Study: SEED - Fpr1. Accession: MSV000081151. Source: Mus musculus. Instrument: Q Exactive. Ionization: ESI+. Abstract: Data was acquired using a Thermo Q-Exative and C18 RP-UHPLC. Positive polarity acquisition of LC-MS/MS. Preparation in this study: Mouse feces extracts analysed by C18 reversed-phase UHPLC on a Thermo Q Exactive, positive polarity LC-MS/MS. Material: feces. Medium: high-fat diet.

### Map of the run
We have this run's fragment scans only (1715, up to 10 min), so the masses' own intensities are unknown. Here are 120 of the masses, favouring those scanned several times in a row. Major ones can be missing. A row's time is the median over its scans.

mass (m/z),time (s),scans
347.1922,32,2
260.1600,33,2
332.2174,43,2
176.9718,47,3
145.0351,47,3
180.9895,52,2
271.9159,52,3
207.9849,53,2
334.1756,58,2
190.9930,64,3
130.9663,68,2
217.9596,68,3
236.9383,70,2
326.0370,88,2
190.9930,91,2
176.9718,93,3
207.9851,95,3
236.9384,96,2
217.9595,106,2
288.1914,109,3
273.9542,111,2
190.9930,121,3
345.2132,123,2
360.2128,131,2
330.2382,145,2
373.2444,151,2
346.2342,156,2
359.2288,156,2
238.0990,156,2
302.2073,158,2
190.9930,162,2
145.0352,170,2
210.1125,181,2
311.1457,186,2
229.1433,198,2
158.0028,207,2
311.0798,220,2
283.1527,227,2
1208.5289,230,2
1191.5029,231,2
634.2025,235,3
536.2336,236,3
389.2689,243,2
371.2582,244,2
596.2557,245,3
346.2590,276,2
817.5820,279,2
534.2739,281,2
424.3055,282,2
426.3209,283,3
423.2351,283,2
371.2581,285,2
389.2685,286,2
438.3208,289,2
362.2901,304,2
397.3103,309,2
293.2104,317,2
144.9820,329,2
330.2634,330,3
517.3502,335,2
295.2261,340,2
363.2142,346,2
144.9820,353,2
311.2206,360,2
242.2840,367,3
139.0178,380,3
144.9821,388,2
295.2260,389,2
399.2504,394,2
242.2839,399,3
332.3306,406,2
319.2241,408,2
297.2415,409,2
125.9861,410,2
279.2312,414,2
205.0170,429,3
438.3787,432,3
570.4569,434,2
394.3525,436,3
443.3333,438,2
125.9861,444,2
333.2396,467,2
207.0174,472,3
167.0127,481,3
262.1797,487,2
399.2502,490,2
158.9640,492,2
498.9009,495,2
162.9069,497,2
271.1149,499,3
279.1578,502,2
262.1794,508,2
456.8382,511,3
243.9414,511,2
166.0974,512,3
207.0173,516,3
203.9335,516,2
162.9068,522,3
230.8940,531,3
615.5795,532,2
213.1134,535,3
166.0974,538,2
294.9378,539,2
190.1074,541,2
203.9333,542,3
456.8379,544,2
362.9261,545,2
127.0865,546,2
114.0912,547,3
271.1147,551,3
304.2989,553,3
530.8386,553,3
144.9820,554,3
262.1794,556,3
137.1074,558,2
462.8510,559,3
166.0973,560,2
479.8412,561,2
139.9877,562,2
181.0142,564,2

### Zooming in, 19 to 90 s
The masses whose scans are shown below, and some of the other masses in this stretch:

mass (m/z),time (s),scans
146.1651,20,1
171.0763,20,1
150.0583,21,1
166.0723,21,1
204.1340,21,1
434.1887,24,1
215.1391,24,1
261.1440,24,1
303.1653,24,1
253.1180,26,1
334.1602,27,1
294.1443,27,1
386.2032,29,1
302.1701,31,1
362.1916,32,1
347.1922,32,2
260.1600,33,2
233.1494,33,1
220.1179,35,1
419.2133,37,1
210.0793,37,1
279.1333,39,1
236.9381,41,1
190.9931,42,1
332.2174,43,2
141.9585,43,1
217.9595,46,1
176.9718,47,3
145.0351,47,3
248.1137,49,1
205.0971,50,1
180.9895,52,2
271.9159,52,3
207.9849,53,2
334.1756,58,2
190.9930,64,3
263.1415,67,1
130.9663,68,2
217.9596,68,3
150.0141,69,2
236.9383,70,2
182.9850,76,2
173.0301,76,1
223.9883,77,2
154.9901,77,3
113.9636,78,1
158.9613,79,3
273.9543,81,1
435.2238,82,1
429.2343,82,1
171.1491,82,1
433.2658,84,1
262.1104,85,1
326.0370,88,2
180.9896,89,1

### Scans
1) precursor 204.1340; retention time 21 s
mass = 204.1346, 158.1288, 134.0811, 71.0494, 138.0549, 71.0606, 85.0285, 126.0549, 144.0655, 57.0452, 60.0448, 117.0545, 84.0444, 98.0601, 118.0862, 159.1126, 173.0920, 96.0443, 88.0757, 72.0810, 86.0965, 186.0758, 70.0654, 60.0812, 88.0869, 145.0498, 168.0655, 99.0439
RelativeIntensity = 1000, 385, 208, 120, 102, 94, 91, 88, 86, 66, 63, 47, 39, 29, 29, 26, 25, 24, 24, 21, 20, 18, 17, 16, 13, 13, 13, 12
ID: C8H18N3O3+; most likely C8H17N3O3 as [M+H]+. No structure assigned.
Peak assignments: 57.0452 = C2H5N2+; 60.0448 = C2H6NO+; 60.0812 = C3H10N+; 70.0654 = C4H8N+; 71.0494 = C4H7O+; 71.0606 = C3H7N2+; 72.0810 = C4H10N+; 84.0444 = C4H6NO+; 85.0285 = C4H5O2+; 86.0965 = C5H12N+; 88.0757 = C4H10NO+; 96.0443 = C5H6NO+; 98.0601 = C5H8NO+; 117.0545 = C5H9O3+ (loss of C3H9N3); 118.0862 = C5H12NO2+ (loss of C3H6N2O); 126.0549 = C6H8NO2+; 134.0811 = C5H12NO3+ (loss of C3H6N2); 144.0655 = C6H10NO3+ (loss of C2H8N2); 158.1288 = C7H16N3O+ (loss of CH2O2); 159.1126 = C7H15N2O2+ (loss of CH3NO); 173.0920 = C7H13N2O3+ (loss of CH5N); 204.1346 = precursor
Candidates for C8H17N3O3 [M+H]+, with the chance of each: CN=C(NC)NCCCC(O)C(=O)O (in silico) (0.20); none of these (0.80)

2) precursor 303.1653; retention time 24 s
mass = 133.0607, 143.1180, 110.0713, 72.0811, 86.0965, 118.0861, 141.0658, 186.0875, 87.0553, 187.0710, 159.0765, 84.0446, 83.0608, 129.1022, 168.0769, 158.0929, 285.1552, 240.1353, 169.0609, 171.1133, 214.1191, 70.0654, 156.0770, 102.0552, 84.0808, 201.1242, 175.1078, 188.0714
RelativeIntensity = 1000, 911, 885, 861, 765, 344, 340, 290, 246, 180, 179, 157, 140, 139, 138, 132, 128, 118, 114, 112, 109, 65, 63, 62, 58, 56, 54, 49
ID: Best ion formula, uncertain: C12H23N4O5+.
Peak assignments: 70.0654 = C4H8N+; 72.0811 = C4H10N+; 83.0608 = C4H7N2+; 84.0446 = C4H6NO+; 84.0808 = C5H10N+; 86.0965 = C5H12N+; 87.0553 = C3H7N2O+; 102.0552 = C4H8NO2+; 110.0713 = C5H8N3+; 118.0861 = C5H12NO2+; 129.1022 = C6H13N2O+; 133.0607 = C4H9N2O3+; 141.0658 = C6H9N2O2+; 143.1180 = C7H15N2O+; 156.0770 = C6H10N3O2+; 158.0929 = C6H12N3O2+; 159.0765 = C6H11N2O3+; 168.0769 = C7H10N3O2+; 169.0609 = C7H9N2O3+; 171.1133 = C8H15N2O2+; 175.1078 = C7H15N2O3+; 186.0875 = C7H12N3O3+; 187.0710 = C7H11N2O4+; 201.1242 = C9H17N2O3+; 214.1191 = C9H16N3O3+ (loss of C3H7NO2); 285.1552 = C12H21N4O4+ (loss of H2O)

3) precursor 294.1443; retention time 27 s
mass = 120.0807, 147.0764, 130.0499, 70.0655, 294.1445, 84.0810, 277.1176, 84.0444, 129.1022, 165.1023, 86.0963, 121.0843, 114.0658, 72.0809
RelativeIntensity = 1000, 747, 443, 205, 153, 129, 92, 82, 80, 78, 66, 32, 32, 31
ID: C14H19N3O4, seen as [M+H]+. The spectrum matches Phe-Gln, NC(=O)CCC(NC(=O)C(N)Cc1ccccc1)C(=O)O (MSI level 2). Stereochemistry is not determined. Compound class: Organic acids and derivatives > Carboxylic acids and derivatives.
Peak assignments: 84.0444 = C4H6NO+; 84.0810 = C5H10N+; 86.0963 = C5H12N+; 120.0807 = C8H10N+ phenylalanine immonium; 129.1022 = C6H13N2O+; 130.0499 = C5H8NO3+ from *C(CCC(N)=O)C(=O)O; 147.0764 = C5H11N2O3+ from *NC(CCC(N)=O)C(=O)O; 165.1023 = C9H13N2O+ from *NC(=O)C(N)Cc1ccccc1; 277.1176 = C14H17N2O4+ (loss of NH3); 294.1445 = precursor

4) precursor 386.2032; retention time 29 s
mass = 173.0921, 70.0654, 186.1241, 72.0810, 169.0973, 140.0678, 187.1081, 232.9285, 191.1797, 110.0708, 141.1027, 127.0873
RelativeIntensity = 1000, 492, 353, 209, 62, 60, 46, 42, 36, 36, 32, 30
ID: C16H28N5O6+; most likely C16H27N5O6 as [M+H]+. No structure assigned.
Peak assignments: 70.0654 = C4H8N+; 72.0810 = C4H10N+; 169.0973 = C8H13N2O2+; 173.0921 = C7H13N2O3+; 186.1241 = C8H16N3O2+; 187.1081 = C8H15N2O3+
Candidates for C16H27N5O6 [M+H]+, with the chance of each: CC(C)C(NC(=O)C(N)CC(N)=O)C(=O)N1CCCC1C(=O)NCC(=O)O (in silico) (0.22); none of these (0.78)

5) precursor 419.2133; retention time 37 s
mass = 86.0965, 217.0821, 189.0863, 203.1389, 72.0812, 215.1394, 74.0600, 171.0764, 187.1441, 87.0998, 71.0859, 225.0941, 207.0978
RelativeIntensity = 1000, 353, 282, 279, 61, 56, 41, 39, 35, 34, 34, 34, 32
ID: C17H31N4O8+; most likely C17H30N4O8 as [M+H]+. No structure assigned. Likely class: Polypeptides.
Peak assignments: 72.0812 = C4H10N+; 74.0600 = C3H8NO+; 86.0965 = C5H12N+; 189.0863 = C7H13N2O4+; 203.1389 = C9H19N2O3+; 215.1394 = C10H19N2O3+; 217.0821 = C8H13N2O5+

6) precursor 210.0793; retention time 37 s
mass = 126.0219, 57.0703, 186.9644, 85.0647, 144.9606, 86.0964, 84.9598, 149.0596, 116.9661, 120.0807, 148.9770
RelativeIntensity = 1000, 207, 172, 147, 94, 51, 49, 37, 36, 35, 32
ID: C7H16NO4S+; most likely C7H15NO4S as [M+H]+. No structure assigned. Likely class: Fatty Acyls.
Peak assignments: 57.0703 = C4H9+; 85.0647 = C5H9O+; 86.0964 = C5H12N+; 126.0219 = C2H8NO3S+ (loss of C5H8O)
Candidates for C7H15NO4S [M+H]+, with the chance of each: CC(C)CC(=O)NCCS(=O)(=O)O (in silico) (0.10); Tau-C5:0, CCCCC(=O)NCCS(=O)(=O)O (in silico) (0.07); none of these (0.83)

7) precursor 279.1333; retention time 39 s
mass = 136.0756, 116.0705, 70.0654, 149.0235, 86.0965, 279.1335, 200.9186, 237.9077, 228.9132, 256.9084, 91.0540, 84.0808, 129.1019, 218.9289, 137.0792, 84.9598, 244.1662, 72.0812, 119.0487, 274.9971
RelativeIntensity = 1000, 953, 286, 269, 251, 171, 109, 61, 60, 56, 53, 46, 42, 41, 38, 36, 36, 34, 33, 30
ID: C14H19N2O4+; most likely C14H18N2O4 as [M+H]+. No structure assigned. Likely class: Carboxylic acids and derivatives.
Peak assignments: 70.0654 = C4H8N+; 84.0808 = C5H10N+; 86.0965 = C5H12N+; 91.0540 = C7H7+; 116.0705 = C5H10NO2+; 129.1019 = C6H13N2O+; 136.0756 = C8H10NO+; 149.0235 = C8H5O3+; 279.1335 = precursor

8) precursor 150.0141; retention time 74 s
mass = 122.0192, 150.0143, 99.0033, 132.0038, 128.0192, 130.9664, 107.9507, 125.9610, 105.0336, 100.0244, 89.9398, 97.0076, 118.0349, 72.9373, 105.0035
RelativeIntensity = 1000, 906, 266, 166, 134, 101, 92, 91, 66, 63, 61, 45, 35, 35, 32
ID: Precursor loses H2O to 132.0038, CO to 122.0192.

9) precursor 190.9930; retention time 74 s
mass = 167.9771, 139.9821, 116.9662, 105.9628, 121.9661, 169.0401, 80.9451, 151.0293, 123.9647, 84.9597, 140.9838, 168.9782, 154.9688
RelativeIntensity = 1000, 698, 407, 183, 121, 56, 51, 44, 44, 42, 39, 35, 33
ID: Reads as inorganic or metal-containing ion.

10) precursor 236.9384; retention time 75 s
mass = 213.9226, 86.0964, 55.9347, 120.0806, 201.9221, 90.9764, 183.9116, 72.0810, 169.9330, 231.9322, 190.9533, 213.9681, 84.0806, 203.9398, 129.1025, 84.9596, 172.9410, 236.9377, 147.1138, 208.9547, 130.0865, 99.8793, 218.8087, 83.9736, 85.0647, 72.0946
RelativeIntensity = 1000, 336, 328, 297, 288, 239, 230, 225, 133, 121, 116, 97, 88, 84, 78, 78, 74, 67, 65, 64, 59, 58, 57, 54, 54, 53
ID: Reads as inorganic or metal-containing ion.

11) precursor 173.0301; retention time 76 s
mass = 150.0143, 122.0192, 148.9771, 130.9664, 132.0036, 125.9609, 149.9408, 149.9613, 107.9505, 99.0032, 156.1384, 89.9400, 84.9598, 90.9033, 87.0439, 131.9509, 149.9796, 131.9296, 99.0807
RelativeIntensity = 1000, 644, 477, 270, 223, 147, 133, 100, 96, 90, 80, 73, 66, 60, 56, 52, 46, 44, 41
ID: Reads as inorganic or metal-containing ion.

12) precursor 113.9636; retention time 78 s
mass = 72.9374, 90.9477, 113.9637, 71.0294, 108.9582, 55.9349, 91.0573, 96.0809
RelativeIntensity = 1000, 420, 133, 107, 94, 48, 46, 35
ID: Likely iron adduct ion: FeC2H4NO+.

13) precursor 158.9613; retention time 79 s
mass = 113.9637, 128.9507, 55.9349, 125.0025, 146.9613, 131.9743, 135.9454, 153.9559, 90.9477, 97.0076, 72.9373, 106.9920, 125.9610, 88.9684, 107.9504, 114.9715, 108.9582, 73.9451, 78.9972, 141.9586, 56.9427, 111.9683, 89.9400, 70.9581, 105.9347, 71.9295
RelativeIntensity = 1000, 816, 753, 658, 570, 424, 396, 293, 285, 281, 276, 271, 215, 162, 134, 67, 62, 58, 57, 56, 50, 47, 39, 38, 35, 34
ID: Reads as salt cluster ion.

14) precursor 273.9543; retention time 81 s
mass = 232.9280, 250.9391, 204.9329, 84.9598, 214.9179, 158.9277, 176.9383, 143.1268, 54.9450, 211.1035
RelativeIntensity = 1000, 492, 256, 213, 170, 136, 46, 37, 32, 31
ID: Reads as inorganic or metal-containing ion.

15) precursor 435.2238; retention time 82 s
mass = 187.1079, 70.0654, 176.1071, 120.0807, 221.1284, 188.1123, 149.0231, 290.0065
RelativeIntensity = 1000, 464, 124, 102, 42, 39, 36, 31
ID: C21H31N4O6+; most likely C21H30N4O6 as [M+H]+. No structure assigned. Likely class: Polypeptides.
Peak assignments: 70.0654 = C4H8N+; 120.0807 = C8H10N+; 176.1071 = C11H14NO+; 187.1079 = C8H15N2O3+; 221.1284 = C12H17N2O2+
Candidates for C21H30N4O6 [M+H]+, with the chance of each: CC(NC(=O)C1CCCN1C(=O)C(Cc1ccccc1)NC(=O)C(N)C(C)O)C(=O)O (in silico) (0.11); CC(NC(=O)C1CCCN1C(=O)C(NC(=O)C(N)Cc1ccccc1)C(C)O)C(=O)O (in silico) (0.05); none of these (0.84)

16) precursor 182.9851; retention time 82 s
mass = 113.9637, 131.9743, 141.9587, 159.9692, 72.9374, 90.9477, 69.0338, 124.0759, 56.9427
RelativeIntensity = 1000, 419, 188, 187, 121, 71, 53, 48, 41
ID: Reads as inorganic or metal-containing ion.

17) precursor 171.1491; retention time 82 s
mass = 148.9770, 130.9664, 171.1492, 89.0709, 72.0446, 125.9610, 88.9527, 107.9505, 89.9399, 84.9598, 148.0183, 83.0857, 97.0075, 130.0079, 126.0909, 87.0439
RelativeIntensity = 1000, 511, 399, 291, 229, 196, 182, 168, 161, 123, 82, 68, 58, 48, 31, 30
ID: Best ion formula, uncertain: C9H19N2O+. Some main peaks are unassigned, so the spectrum may be mixed.

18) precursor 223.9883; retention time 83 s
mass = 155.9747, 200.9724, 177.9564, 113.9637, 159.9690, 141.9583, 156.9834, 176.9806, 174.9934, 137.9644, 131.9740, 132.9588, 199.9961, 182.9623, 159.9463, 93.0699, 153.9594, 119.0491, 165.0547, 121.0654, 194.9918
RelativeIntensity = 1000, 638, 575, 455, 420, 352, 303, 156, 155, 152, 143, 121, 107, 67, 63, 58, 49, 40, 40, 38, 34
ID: Reads as inorganic or metal-containing ion.

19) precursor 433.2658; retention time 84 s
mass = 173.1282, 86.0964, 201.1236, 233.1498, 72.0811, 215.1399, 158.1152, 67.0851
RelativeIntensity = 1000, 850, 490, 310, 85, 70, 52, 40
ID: C19H37N4O7+; most likely C19H36N4O7 as [M+H]+. No structure assigned.
Peak assignments: 72.0811 = C4H10N+; 86.0964 = C5H12N+; 173.1282 = C8H17N2O2+; 201.1236 = C9H17N2O3+; 215.1399 = C10H19N2O3+; 233.1498 = C10H21N2O4+
Candidates for C19H36N4O7 [M+H]+, with the chance of each: CC(C)CC(NC(=O)C(NC(=O)C(N)C(C)O)C(C)C)C(=O)NC(C(=O)O)C(C)O (in silico) (0.08); CCC(C)C(NC(=O)C(NC(=O)C(N)C(C)O)C(C)C)C(=O)NC(C(=O)O)C(C)O (in silico) (0.03); none of these (0.89)

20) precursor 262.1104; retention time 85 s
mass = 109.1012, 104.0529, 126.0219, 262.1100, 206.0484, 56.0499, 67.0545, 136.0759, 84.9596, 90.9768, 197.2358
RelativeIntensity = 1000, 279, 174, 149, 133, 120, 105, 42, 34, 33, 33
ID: The ion is C11H20NO4S+. This scan alone may not settle the call.
Peak assignments: 56.0499 = C3H6N+; 67.0545 = C5H7+; 104.0529 = C4H10NS+; 109.1012 = C8H13+; 126.0219 = C2H8NO3S+; 136.0759 = C8H10NO+; 206.0484 = C7H12NO4S+ (loss of C4H8); 262.1100 = precursor

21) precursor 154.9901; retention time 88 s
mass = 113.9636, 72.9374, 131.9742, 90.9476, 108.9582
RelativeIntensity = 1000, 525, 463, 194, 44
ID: Reads as inorganic or metal-containing ion.

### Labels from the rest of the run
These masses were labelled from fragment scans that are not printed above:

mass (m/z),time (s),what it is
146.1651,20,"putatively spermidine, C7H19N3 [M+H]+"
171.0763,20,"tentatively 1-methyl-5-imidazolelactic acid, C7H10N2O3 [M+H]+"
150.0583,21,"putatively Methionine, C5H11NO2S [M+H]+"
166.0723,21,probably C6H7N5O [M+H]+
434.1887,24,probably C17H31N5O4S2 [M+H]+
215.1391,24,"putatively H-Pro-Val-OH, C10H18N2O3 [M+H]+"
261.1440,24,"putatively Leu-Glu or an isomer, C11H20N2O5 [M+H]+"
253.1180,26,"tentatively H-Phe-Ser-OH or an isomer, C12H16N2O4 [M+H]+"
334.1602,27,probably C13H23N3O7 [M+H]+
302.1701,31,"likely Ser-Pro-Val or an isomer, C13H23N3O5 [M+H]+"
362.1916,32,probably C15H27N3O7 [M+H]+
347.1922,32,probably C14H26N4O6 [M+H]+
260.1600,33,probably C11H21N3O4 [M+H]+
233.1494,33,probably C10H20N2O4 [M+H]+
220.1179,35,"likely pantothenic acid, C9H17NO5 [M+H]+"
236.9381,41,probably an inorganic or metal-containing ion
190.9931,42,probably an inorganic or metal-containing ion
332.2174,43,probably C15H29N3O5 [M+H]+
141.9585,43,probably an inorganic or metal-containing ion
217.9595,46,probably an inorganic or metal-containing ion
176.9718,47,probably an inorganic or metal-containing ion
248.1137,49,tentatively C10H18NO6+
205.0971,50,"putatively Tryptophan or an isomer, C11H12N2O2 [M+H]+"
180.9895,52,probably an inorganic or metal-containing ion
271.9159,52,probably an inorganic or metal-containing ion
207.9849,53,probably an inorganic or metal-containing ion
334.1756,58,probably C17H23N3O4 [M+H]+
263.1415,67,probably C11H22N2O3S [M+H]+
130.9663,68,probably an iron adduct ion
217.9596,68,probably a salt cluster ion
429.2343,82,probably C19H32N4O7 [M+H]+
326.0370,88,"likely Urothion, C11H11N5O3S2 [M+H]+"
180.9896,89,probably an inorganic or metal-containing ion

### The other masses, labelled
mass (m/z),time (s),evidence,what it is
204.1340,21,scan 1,probably C8H17N3O3 [M+H]+
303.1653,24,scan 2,tentatively C12H23N4O5+
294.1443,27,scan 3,"putatively Phe-Gln, C14H19N3O4 [M+H]+"
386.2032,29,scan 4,probably C16H27N5O6 [M+H]+
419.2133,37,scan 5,probably C17H30N4O8 [M+H]+
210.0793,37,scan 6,probably C7H15NO4S [M+H]+
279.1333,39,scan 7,probably C14H18N2O4 [M+H]+
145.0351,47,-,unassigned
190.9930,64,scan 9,probably an inorganic or metal-containing ion
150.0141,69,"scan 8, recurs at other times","unassigned (perhaps background, or a peak's tail)"
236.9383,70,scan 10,probably an inorganic or metal-containing ion
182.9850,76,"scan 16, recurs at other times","probably an inorganic or metal-containing ion (perhaps background, or a peak's tail)"
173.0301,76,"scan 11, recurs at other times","probably an inorganic or metal-containing ion (perhaps background, or a peak's tail)"
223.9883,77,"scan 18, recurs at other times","probably an inorganic or metal-containing ion (perhaps background, or a peak's tail)"
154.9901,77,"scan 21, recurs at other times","probably an inorganic or metal-containing ion (perhaps background, or a peak's tail)"
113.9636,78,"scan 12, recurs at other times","probably an iron adduct ion (perhaps background, or a peak's tail)"
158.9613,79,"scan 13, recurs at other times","probably a salt cluster ion (perhaps background, or a peak's tail)"
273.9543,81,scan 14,probably an inorganic or metal-containing ion
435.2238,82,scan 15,probably C21H30N4O6 [M+H]+
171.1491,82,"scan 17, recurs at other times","tentatively C9H19N2O+ (the spectrum may be mixed) (perhaps background, or a peak's tail)"
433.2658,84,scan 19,probably C19H36N4O7 [M+H]+
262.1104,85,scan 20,probably C11H20NO4S+